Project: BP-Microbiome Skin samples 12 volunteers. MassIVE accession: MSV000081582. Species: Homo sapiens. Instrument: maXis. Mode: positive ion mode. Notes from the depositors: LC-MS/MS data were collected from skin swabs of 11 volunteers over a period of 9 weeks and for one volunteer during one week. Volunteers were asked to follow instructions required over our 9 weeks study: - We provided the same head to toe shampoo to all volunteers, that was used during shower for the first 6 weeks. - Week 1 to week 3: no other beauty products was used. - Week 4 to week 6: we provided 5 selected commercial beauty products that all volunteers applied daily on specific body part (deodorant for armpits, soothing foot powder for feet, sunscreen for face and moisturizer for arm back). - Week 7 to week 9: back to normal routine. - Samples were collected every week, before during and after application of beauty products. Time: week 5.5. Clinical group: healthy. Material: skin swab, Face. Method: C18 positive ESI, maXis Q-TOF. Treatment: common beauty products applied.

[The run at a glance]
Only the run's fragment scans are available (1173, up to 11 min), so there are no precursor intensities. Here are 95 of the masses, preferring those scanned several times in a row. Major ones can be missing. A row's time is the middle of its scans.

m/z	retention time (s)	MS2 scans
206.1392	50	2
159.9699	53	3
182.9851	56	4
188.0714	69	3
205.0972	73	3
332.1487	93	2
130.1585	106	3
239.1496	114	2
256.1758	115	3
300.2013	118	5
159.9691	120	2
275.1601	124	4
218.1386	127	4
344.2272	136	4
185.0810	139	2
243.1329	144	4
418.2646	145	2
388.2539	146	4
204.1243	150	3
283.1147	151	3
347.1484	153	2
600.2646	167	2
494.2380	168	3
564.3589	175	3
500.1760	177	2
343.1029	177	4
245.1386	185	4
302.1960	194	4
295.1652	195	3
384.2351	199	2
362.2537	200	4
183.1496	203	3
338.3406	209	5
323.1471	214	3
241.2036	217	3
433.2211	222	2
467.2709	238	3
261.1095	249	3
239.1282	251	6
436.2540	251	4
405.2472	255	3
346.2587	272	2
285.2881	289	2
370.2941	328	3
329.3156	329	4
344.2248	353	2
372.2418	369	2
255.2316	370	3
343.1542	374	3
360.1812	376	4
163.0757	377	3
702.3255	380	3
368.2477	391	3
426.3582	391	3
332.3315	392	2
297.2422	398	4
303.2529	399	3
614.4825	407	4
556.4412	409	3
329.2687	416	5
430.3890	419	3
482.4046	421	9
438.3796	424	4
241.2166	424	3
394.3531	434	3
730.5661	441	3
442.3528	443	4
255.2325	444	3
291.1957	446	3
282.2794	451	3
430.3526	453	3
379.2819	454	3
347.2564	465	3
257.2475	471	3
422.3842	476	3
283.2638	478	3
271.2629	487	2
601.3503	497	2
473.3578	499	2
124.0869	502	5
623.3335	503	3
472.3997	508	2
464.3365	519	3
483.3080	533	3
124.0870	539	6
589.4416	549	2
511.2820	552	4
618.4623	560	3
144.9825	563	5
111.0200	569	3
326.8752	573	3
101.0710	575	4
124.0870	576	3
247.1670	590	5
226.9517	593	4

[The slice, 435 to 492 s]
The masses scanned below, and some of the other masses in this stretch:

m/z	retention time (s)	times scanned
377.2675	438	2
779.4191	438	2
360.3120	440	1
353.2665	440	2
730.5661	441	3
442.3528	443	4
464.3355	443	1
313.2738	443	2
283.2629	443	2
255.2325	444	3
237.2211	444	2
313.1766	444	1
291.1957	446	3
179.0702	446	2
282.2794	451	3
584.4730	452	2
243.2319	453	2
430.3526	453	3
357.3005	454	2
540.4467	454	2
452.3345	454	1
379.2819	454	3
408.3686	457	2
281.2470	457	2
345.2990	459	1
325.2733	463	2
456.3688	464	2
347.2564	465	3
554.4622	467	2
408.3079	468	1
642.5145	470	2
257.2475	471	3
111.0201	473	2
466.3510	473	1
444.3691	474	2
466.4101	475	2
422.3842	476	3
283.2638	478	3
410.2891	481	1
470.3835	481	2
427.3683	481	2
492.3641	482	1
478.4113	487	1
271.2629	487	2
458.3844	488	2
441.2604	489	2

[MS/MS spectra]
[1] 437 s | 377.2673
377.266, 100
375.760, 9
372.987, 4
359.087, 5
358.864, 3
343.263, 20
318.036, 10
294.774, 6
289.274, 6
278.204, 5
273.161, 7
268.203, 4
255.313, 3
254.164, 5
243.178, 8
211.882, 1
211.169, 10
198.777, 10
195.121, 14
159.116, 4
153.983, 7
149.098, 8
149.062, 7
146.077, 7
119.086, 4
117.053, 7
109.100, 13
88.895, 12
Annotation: Best ion formula, uncertain: C21H38NaO4+. Another ion of the same compound would help confirm this.

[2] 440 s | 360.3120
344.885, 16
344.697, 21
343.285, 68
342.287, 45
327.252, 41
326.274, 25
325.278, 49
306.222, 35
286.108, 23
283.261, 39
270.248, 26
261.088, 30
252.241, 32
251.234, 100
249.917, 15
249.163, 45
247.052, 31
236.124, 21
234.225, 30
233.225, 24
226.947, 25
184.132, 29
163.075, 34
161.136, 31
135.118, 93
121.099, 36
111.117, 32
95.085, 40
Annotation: Best ion formula, uncertain: C20H42NO4+.

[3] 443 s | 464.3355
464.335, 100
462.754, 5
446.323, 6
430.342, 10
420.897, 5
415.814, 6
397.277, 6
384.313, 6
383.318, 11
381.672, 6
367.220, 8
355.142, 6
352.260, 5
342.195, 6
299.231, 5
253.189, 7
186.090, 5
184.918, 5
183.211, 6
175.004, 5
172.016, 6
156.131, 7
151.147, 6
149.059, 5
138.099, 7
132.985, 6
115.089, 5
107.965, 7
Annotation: Composition C25H47NNaO5+; not identified further. Another ion of the same compound would help confirm this.

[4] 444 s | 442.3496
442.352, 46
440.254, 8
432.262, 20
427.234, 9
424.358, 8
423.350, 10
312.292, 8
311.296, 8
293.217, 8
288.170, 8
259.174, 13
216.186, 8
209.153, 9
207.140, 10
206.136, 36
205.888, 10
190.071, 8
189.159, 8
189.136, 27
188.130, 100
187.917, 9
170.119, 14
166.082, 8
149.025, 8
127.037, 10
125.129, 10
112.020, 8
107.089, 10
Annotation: Composition C25H48NO5+; not identified further. This scan alone may not settle the call.

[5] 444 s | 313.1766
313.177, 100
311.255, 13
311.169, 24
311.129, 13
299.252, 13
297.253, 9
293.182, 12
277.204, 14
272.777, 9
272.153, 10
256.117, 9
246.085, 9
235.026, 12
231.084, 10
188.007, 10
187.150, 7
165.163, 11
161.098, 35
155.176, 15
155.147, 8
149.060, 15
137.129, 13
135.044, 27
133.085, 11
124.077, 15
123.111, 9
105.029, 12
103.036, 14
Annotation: Best ion formula, uncertain: C18H26NaO3+. Another ion of the same compound would help confirm this.

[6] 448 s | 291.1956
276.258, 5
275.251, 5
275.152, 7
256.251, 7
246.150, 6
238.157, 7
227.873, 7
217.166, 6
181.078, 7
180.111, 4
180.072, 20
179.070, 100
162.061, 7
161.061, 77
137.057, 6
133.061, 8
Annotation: [M+H]+ of C18H26O3; a weak lead is Octinoxate, CCCCC(CC)COC(=O)C=Cc1ccc(OC)cc1 or something close to it. (p = 0.65). Class: Cinnamic acids and derivatives. This scan alone may not settle the call.
Peak formulas, by exact mass: 161.061 C10H9O2+ (C8H18O lost); 179.070 C10H11O3+ (C8H16 lost)
Candidates for C18H26O3 [M+H]+, with the chance of each: Octinoxate, CCCCC(CC)COC(=O)C=Cc1ccc(OC)cc1 (30%); not listed (70%)

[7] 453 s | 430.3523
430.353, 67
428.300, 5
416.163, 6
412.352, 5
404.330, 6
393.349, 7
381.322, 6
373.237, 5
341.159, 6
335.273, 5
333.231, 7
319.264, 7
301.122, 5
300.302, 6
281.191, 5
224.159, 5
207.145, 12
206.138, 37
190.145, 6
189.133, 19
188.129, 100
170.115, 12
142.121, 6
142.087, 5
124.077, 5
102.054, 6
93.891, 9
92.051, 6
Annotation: Ion C24H48NO5+, likely [M+H]+ of C24H47NO5; structure open. This scan alone may not settle the call. (p = 0.91).
Peak formulas, by exact mass: 102.054 C4H8NO2+; 124.077 C7H10NO+; 142.087 C7H12NO2+; 188.129 C9H18NO3+; 190.145 C9H20NO3+; 206.138 C9H20NO4+; 319.264 C21H35O2+; 430.353 C24H48NO5+ precursor

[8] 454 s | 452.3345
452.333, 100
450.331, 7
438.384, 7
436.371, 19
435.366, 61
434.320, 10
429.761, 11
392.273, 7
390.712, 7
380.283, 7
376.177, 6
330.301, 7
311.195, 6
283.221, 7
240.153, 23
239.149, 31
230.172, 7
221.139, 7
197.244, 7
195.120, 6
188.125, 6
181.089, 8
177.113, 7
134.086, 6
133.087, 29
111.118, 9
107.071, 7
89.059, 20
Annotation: Elutes with scan 7, and together they fit one molecule, C24H47NO5, as [M+H]+ there and [M+Na]+ here. That would make the ion C24H47NNaO5+.

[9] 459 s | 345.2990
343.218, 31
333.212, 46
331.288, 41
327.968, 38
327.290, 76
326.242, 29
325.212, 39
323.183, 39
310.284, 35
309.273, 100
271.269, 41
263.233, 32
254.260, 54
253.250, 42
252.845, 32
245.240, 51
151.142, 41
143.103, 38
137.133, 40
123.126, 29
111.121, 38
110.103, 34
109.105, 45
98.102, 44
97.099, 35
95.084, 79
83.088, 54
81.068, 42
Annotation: Best ion formula, uncertain: C20H41O4+. Some main peaks are unassigned, so the spectrum may be mixed.

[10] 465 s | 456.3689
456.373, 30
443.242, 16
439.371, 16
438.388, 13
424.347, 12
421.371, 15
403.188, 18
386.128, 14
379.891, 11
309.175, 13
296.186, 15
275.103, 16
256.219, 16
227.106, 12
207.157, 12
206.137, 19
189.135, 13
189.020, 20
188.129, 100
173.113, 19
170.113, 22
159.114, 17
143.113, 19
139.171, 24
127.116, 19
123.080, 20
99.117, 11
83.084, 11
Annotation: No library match. No confident formula. Small ions: 99.117 C7H15+, 83.084 C6H11+.

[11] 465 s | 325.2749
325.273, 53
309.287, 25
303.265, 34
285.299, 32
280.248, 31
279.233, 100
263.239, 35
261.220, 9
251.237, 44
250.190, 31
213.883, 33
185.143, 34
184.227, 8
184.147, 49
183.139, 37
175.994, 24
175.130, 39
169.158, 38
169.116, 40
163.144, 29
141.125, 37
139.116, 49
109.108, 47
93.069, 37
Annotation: Best ion formula, uncertain: C20H37O3+. This scan alone may not settle the call.

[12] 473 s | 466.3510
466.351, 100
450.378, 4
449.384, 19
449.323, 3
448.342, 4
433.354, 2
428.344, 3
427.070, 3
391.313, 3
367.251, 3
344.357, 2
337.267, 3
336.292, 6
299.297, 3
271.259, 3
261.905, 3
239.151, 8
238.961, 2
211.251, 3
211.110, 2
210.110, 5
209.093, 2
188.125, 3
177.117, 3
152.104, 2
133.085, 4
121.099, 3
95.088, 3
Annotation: Best ion formula, uncertain: C25H49NNaO5+. Another ion of the same compound would help confirm this.

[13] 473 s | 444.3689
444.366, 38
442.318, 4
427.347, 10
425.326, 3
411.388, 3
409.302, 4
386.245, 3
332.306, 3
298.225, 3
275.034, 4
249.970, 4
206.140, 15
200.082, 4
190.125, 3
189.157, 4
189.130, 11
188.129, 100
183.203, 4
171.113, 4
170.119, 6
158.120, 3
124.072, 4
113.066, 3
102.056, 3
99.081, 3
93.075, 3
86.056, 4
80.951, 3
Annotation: Best ion formula, uncertain: C25H50NO5+. (p = 0.81).
Peak formulas, by exact mass: 188.129 C9H18NO3+; 206.140 C9H20NO4+

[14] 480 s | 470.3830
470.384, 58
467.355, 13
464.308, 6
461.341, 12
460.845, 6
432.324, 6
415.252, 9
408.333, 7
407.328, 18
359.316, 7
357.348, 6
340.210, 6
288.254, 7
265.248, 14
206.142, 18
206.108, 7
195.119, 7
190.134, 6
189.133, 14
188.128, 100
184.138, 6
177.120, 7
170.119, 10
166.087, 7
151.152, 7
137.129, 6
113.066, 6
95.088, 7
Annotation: Best ion formula, uncertain: C27H52NO5+. (p = 0.57).
Peak formulas, by exact mass: 166.087 C9H12NO2+; 188.128 C9H18NO3+; 288.254 C16H34NO3+ (C11H18O2 lost); 357.348 C26H45+; 359.316 C21H43O4+ (C6H9NO lost); 470.384 C27H52NO5+ precursor

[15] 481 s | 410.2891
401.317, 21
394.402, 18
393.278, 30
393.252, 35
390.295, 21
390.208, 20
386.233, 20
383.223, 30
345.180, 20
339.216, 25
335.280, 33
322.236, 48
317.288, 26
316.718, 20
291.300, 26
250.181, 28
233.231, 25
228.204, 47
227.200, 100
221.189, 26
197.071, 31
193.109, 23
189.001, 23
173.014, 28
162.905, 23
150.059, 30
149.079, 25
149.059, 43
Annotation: Best ion formula, uncertain: C23H40NO5+. This scan alone may not settle the call. Some main peaks are unassigned, so the spectrum may be mixed.

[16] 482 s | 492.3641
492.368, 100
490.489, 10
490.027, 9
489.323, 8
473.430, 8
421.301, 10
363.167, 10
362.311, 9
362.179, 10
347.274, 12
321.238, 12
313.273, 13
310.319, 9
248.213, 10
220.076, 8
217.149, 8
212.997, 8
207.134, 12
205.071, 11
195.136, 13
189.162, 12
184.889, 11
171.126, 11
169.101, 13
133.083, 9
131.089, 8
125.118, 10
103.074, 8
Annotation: Best ion formula, uncertain: C27H51NNaO5+. Another ion of the same compound would help confirm this.

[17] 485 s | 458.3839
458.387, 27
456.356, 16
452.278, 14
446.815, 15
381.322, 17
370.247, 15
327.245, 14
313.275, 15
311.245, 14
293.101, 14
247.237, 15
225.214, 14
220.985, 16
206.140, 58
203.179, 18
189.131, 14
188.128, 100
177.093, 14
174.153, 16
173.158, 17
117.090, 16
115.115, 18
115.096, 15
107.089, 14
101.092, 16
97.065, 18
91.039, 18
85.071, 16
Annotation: Best ion formula, uncertain: C26H52NO5+. Another ion of the same compound would help confirm this.

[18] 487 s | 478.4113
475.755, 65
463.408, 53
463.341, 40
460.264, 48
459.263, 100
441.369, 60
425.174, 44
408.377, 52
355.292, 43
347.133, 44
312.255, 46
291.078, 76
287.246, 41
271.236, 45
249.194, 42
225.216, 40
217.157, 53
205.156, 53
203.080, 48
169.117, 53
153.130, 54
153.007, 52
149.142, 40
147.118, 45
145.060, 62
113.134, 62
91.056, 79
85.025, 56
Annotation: Best ion formula, uncertain: C26H56NO6+. This scan alone may not settle the call. Some main peaks are unassigned, so the spectrum may be mixed.

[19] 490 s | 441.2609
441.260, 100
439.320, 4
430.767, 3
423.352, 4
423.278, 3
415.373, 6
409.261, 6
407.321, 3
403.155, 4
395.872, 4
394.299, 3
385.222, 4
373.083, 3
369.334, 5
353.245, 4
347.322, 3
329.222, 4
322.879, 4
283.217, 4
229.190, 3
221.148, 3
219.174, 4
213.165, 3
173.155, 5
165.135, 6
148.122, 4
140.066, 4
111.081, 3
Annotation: Composition C25H38NaO5+; not identified further. Another ion of the same compound would help confirm this.

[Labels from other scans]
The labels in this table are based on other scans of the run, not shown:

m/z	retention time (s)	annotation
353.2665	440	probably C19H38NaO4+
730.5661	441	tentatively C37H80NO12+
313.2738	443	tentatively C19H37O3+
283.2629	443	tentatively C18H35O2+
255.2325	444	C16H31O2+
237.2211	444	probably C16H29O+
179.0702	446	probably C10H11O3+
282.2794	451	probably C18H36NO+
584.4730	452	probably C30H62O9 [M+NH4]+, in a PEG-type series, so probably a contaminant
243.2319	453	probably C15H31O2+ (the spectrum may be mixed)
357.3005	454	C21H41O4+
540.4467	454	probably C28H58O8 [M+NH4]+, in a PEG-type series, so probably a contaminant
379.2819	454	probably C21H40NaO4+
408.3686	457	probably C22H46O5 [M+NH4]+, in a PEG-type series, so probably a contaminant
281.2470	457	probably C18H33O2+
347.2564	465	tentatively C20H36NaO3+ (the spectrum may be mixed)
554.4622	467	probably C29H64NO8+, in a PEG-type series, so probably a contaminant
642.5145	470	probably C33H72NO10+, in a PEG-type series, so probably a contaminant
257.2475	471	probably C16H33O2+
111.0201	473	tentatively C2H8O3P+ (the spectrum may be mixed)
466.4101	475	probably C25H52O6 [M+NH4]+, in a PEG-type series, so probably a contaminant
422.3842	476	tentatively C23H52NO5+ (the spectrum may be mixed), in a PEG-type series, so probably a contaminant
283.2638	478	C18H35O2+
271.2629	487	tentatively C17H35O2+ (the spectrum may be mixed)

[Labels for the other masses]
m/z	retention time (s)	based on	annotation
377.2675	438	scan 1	tentatively C21H38NaO4+
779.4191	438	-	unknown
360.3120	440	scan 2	tentatively C20H42NO4+
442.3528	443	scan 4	probably C25H48NO5+
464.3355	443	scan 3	probably C25H47NNaO5+
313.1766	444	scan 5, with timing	probably [M+Na]+ of the molecule that gives 291.1957 (tentatively Octinoxate or an isomer), usually a lab contaminant
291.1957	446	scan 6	tentatively Octinoxate or an isomer, C18H26O3 [M+H]+, usually a lab contaminant
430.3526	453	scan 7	probably C24H47NO5 [M+H]+
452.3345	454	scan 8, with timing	probably [M+Na]+ of the molecule that gives 430.3526 (C24H47NO5)
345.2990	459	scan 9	tentatively C20H41O4+ (the spectrum may be mixed)
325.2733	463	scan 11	tentatively C20H37O3+
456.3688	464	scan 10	unknown
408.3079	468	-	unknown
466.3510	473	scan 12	tentatively C25H49NNaO5+
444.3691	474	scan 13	tentatively C25H50NO5+
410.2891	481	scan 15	tentatively C23H40NO5+ (the spectrum may be mixed)
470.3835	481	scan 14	tentatively C27H52NO5+
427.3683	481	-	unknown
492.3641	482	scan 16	tentatively C27H51NNaO5+
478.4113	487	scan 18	tentatively C26H56NO6+ (the spectrum may be mixed)
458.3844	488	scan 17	tentatively C26H52NO5+
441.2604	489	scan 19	probably C25H38NaO5+

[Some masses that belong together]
- At 446 s, 2 masses probably come from one molecule, tentatively Octinoxate or an isomer (C18H26O3), usually a lab contaminant: 291.1957 [M+H]+ and 313.1766 [M+Na]+.
- At 453 s, 2 masses probably come from one molecule, C24H47NO5: 430.3526 [M+H]+ and 452.3345 [M+Na]+.